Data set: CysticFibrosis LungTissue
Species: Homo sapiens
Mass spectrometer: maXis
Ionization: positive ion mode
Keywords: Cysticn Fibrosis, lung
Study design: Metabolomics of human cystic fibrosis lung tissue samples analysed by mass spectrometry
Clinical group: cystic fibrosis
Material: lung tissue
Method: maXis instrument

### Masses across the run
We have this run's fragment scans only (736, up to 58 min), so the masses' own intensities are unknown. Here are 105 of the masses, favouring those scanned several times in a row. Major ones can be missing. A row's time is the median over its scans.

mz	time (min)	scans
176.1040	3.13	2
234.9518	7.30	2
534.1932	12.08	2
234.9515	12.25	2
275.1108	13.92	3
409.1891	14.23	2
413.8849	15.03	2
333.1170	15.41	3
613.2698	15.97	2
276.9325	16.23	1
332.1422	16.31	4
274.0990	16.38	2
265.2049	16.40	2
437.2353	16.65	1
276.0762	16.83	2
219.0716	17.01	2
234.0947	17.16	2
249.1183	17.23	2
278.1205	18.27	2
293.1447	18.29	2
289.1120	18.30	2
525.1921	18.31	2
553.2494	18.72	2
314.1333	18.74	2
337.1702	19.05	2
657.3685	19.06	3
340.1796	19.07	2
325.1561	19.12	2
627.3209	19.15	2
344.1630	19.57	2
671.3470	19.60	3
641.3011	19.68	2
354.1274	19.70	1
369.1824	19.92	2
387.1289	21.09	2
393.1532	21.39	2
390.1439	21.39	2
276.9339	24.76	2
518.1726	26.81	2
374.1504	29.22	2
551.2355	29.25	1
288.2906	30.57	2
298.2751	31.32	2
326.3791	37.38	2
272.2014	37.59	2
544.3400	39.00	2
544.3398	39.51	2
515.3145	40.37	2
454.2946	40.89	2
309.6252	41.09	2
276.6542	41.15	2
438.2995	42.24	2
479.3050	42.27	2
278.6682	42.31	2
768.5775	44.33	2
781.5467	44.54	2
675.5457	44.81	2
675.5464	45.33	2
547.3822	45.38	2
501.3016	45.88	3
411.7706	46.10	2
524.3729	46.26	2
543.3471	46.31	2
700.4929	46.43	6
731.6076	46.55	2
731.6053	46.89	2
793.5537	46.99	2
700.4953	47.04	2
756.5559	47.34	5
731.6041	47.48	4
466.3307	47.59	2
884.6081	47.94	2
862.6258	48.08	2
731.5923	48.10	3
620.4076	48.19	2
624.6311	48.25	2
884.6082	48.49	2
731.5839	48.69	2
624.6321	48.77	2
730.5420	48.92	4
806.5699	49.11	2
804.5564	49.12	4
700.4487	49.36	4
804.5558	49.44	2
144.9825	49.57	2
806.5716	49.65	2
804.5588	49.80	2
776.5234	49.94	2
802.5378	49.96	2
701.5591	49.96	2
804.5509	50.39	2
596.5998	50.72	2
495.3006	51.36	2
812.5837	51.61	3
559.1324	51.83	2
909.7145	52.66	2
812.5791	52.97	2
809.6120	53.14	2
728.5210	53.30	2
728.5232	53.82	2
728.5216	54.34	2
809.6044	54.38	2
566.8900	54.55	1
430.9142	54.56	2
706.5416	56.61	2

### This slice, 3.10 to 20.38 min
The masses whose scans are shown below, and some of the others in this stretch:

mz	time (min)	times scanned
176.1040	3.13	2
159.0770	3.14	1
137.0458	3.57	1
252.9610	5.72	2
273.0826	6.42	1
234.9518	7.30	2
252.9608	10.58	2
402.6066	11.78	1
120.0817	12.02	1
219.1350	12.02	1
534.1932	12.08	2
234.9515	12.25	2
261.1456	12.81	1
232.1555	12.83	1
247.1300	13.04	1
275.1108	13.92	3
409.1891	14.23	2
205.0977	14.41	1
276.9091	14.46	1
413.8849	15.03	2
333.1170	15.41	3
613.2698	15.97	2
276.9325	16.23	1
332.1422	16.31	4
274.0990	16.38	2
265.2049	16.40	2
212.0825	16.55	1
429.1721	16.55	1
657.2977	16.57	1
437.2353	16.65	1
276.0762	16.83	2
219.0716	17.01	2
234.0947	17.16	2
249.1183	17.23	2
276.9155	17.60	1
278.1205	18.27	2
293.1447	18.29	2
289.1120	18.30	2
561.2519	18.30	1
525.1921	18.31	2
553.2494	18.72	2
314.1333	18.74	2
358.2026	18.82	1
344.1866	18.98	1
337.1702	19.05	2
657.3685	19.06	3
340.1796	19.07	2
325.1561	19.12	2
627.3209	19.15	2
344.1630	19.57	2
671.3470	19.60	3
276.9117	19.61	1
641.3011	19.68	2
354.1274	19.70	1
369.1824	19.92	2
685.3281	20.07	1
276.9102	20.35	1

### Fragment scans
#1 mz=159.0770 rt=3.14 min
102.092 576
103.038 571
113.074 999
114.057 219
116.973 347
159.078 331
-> Tentative composition C6H11N2O3+. This ion alone may not settle the call.

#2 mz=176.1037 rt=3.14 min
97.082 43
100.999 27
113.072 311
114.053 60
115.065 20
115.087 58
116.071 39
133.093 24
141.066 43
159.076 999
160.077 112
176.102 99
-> Likely Citrulline, NC(=O)NCCCC(N)C(=O)O (C6H13N3O3, [M+H]+). (p = 0.89). Class: Carboxylic acids and derivatives.
Assigned peaks: 113.072 C5H9N2O+ (loss of CH5NO2); 115.087 C5H11N2O+ (loss of CH3NO2); 141.066 C6H9N2O2+ (loss of H2O + NH3); 159.076 C6H11N2O3+ (loss of NH3); 176.102 C6H14N3O3+ precursor
Chance of each structure for C6H13N3O3 [M+H]+: Citrulline, NC(=O)NCCCC(N)C(=O)O 0.89; something else 0.11

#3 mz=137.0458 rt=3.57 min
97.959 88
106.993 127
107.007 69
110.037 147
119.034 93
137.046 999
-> Tentative composition C5H5N4O+.

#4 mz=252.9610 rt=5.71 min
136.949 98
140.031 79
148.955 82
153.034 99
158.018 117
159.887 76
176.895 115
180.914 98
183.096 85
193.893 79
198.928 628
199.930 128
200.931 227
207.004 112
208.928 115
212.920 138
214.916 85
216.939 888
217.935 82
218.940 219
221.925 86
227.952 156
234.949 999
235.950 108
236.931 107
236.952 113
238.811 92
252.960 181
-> Likely inorganic or metal-containing ion. A better scan would help confirm this. (p = 0.78)

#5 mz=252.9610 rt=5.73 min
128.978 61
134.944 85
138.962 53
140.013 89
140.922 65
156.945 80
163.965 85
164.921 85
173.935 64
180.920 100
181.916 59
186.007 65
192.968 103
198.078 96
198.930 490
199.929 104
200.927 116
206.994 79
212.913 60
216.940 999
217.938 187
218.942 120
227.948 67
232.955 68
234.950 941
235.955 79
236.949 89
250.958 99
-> Likely inorganic or metal-containing ion. (p = 0.80)

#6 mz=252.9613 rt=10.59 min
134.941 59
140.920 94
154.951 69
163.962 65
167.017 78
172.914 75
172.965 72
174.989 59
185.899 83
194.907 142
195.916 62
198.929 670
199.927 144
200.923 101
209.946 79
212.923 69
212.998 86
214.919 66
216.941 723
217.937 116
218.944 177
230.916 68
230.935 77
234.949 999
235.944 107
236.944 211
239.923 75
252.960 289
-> Likely inorganic or metal-containing ion. (p = 0.80)

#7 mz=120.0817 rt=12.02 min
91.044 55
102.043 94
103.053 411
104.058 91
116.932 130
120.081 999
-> The ion is C8H10N+. (p = 0.91).
Assigned peaks: 103.053 C8H7+ (loss of NH3); 120.081 C8H10N+ precursor

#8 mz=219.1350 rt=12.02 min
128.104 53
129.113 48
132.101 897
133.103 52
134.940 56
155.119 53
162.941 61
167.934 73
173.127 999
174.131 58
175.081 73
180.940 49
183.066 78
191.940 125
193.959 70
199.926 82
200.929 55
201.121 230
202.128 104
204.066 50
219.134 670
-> [M+H]+ of C9H18N2O4; a weak lead is Serylleucine, CC(C)CC(NC(=O)C(N)CO)C(=O)O or something close to it. (p = 0.51). Class: Carboxylic acids and derivatives.
Assigned peaks: 132.101 C6H14NO2+ (loss of C3H5NO2); 155.119 C8H15N2O+ (loss of CH2O2 + H2O); 173.127 C8H17N2O2+ (loss of CH2O2); 219.134 C9H19N2O4+ precursor
Chance of each structure for C9H18N2O4 [M+H]+: Serylleucine, CC(C)CC(NC(=O)C(N)CO)C(=O)O 0.36; CC(C)CC(NC(=O)C(O)CN)C(=O)O 0.15; Ser-Ile, CCC(C)C(NC(=O)C(N)CO)C(=O)O 0.04; something else 0.45

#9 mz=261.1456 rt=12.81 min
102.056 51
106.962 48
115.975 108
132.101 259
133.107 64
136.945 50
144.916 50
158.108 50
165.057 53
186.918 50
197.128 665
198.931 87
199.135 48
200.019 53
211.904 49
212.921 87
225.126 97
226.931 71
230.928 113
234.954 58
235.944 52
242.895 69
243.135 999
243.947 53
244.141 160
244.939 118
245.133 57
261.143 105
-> Tentative composition C11H21N2O5+. (p = 0.59).
Assigned peaks: 102.056 C4H8NO2+; 132.101 C6H14NO2+; 165.057 C9H9O3+; 197.128 C10H17N2O2+ (loss of CH2O2 + H2O); 225.126 C11H17N2O3+ (loss of 2 H2O); 243.135 C11H19N2O4+ (loss of H2O); 261.143 C11H21N2O5+ precursor
Chance of each structure for C11H20N2O5 [M+H]+: gamma-Glutamylleucine, CC(C)CC(NC(=O)CCC(N)C(=O)O)C(=O)O 0.10; something else 0.90

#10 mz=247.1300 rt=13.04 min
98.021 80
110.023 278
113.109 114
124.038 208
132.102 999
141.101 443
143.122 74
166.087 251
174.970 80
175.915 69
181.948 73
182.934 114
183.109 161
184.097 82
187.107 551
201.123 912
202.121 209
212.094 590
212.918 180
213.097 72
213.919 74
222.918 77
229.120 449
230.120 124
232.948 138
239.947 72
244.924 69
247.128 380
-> [M+H]+ of C10H18N2O5; a weak lead is aspartylleucine, CC(C)CC(NC(=O)C(N)CC(=O)O)C(=O)O or something close to it. (p = 0.58). Class: Carboxylic acids and derivatives.
Assigned peaks: 110.023 C5H4NO2+; 113.109 C6H13N2+; 124.038 C6H6NO2+; 132.102 C6H14NO2+; 141.101 C7H13N2O+; 166.087 C9H12NO2+; 184.097 C9H14NO3+ (loss of CH5NO2); 187.107 C8H15N2O3+ (loss of C2H4O2); 201.123 C9H17N2O3+ (loss of CH2O2); 212.094 C10H14NO4+ (loss of H2O + NH3); 229.120 C10H17N2O4+ (loss of H2O); 247.128 C10H19N2O5+ precursor

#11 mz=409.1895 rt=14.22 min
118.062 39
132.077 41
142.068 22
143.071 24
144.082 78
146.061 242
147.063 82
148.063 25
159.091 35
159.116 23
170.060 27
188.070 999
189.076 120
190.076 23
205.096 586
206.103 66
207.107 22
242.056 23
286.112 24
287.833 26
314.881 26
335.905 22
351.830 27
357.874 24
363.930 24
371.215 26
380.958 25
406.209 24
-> The ion is C22H25N4O4+. (p = 0.99). Class: Indoles and derivatives.
Assigned peaks: 132.077 C4H10N3O2+; 144.082 C10H10N+; 146.061 C9H8NO+; 188.070 C11H10NO2+; 205.096 C11H13N2O2+

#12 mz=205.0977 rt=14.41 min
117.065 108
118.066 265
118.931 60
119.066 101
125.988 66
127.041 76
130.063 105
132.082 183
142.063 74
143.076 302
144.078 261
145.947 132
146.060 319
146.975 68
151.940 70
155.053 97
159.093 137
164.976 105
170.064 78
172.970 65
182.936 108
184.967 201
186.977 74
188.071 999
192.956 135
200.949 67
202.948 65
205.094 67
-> The ion is C11H13N2O2+. (p = 1.00).
Assigned peaks: 117.065 C4H9N2O2+ (loss of C7H4); 118.066 C8H8N+ (loss of C3H5NO2); 132.082 C9H10N+ (loss of C2H3NO2); 146.060 C9H8NO+ (loss of C2H5NO); 159.093 C10H11N2+ (loss of CH2O2); 188.071 C11H10NO2+ (loss of NH3)
Chance of each structure for C11H12N2O2 [M+H]+: Tryptophan, NC(Cc1c[nH]c2ccccc12)C(=O)O 0.29; 2-amino-3-(1H-indol-4-yl)propanoic acid, NC(Cc1cccc2[nH]ccc12)C(=O)O 0.03; something else 0.68

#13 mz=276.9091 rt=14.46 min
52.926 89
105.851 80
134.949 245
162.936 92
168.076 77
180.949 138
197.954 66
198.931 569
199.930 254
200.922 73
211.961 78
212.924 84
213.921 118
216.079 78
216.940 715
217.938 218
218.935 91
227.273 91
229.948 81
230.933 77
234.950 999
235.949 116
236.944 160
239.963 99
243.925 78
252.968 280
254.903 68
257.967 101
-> Likely inorganic or metal-containing ion. (p = 0.80)

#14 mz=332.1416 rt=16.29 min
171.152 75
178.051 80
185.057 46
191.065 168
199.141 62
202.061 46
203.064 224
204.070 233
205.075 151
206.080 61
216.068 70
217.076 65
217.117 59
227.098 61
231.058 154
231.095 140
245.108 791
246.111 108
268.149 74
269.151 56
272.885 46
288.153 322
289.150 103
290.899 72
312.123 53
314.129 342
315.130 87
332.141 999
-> Likely formula C17H18FN3O3 ([M+H]+, ion C17H19FN3O3+). (p = 0.77).
Assigned peaks: 178.051 C9H8NO3+; 203.064 C11H8FN2O+; 227.098 C14H12FN2+; 231.058 C12H8FN2O2+; 231.095 C13H12FN2O+; 288.153 C16H19FN3O+ (loss of CO2); 314.129 C17H17FN3O2+ (loss of H2O); 332.141 C17H19FN3O3+ precursor

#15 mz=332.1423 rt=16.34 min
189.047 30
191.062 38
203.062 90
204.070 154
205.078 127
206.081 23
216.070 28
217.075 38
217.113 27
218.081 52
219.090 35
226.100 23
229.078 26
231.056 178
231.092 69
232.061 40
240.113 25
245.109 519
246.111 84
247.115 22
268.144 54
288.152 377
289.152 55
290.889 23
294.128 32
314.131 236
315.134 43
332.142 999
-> Likely formula C17H18FN3O3 ([M+H]+, ion C17H19FN3O3+). (p = 0.80).
Assigned peaks: 189.047 C10H6FN2O+; 191.062 C10H8FN2O+; 217.075 C15H9N2+; 217.113 C13H14FN2+; 218.081 C12H12NO3+; 231.056 C12H8FN2O2+; 288.152 C16H19FN3O+ (loss of CO2); 294.128 C14H17FN3O3+ (loss of C3H2); 314.131 C17H17FN3O2+ (loss of H2O); 332.142 C17H19FN3O3+ precursor

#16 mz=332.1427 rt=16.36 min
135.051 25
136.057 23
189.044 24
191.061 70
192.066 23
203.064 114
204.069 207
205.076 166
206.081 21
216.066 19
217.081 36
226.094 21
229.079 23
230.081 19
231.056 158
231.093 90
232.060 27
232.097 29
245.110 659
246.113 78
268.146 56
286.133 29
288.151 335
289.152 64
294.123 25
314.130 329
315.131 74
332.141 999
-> Likely formula C17H18FN3O3 ([M+H]+, ion C17H19FN3O3+). (p = 0.80).
Assigned peaks: 191.061 C10H8FN2O+; 203.064 C11H8FN2O+; 231.056 C12H8FN2O2+; 286.133 C16H17FN3O+ (loss of CH2O2); 288.151 C16H19FN3O+ (loss of CO2); 314.130 C17H17FN3O2+ (loss of H2O); 332.141 C17H19FN3O3+ precursor

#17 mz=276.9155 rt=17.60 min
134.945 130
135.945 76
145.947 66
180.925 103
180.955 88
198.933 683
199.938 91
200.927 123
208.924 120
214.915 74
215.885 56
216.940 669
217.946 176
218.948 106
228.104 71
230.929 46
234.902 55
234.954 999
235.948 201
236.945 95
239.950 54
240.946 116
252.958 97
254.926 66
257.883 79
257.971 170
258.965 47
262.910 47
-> Likely inorganic or metal-containing ion. (p = 0.80)

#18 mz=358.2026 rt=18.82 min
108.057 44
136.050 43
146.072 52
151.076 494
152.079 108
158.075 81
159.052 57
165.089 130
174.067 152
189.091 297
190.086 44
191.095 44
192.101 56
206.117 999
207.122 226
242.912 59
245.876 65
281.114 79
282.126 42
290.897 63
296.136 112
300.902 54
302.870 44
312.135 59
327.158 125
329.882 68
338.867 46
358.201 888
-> The ion is C21H28NO4+. (p = 1.00). Class: Isoquinolines and derivatives.
Assigned peaks: 151.076 C9H11O2+; 189.091 C12H13O2+; 190.086 C11H12NO2+; 192.101 C11H14NO2+; 206.117 C12H16NO2+; 327.158 C20H23O4+ (loss of CH5N); 358.201 C21H28NO4+ precursor

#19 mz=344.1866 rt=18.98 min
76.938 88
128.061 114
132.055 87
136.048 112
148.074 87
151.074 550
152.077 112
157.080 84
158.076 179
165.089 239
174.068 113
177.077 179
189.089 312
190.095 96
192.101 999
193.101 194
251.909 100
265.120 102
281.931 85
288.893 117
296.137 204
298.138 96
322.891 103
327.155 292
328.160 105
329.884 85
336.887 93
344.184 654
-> The ion is C20H26NO4+. (p = 0.98). Class: Isoquinolines and derivatives.
Assigned peaks: 151.074 C9H11O2+; 189.089 C12H13O2+; 192.101 C11H14NO2+; 265.120 C18H17O2+; 344.184 C20H26NO4+ precursor

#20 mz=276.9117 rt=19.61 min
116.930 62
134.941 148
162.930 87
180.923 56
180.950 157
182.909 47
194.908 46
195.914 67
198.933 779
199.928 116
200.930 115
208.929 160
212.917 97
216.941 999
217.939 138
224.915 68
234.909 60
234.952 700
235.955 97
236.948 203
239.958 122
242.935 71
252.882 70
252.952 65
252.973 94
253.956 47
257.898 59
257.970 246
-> Likely inorganic or metal-containing ion. (p = 0.80)

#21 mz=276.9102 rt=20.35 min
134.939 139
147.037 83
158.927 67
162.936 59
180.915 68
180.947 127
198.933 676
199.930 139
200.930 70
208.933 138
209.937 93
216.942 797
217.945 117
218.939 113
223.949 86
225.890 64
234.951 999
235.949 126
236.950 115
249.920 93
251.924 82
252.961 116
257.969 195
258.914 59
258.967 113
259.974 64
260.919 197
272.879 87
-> Likely inorganic or metal-containing ion. (p = 0.80)

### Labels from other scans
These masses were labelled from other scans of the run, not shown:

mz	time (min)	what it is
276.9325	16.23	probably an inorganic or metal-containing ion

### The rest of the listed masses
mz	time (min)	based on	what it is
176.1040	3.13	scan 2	likely Citrulline, C6H13N3O3 [M+H]+
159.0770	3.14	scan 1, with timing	probably [M+H-NH3]+ of the molecule that gives 176.1040 (likely Citrulline)
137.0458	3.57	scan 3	tentatively C5H5N4O+
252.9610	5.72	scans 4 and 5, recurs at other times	probably an inorganic or metal-containing ion (perhaps background, or a peak's tail)
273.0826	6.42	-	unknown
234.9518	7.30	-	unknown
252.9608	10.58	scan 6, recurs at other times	probably an inorganic or metal-containing ion (perhaps background, or a peak's tail)
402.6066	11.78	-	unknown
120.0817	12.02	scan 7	C8H10N+
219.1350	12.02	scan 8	tentatively Serylleucine or an isomer, C9H18N2O4 [M+H]+
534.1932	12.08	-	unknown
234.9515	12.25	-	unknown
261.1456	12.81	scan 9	tentatively C11H21N2O5+
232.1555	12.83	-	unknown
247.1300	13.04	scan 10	tentatively aspartylleucine or an isomer, C10H18N2O5 [M+H]+
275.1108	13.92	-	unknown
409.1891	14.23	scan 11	C22H25N4O4+
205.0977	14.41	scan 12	C11H13N2O2+
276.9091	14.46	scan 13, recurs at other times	probably an inorganic or metal-containing ion (perhaps background, or a peak's tail)
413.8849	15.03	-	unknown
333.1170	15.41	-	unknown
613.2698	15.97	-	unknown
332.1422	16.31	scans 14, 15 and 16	probably C17H18FN3O3 [M+H]+
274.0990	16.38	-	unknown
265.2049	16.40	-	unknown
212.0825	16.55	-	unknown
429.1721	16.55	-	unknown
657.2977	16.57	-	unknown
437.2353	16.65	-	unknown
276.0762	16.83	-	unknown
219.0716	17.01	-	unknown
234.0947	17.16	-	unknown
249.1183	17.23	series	probably a PEG-type polymer or detergent, one of a series 44.026 Da apart in neutral mass
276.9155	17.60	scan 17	probably an inorganic or metal-containing ion
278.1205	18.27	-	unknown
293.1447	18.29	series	probably a PEG-type polymer or detergent, one of a series 44.026 Da apart in neutral mass
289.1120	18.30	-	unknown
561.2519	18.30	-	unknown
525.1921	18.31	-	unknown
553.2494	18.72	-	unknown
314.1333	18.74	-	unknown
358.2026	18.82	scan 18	C21H28NO4+
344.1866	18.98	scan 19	C20H26NO4+
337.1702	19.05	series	probably a PEG-type polymer or detergent, one of a series 44.026 Da apart in neutral mass
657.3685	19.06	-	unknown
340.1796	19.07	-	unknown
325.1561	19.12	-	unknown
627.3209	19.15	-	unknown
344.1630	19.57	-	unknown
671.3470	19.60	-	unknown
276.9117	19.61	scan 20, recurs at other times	probably an inorganic or metal-containing ion (perhaps background, or a peak's tail)
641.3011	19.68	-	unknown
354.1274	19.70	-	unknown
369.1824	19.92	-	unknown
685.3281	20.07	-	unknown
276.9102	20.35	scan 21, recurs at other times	probably an inorganic or metal-containing ion (perhaps background, or a peak's tail)

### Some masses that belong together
- At 3.13 min, 2 masses probably come from one molecule, likely Citrulline (C6H13N3O3): 176.1040 [M+H]+ and 159.0770 [M+H-NH3]+.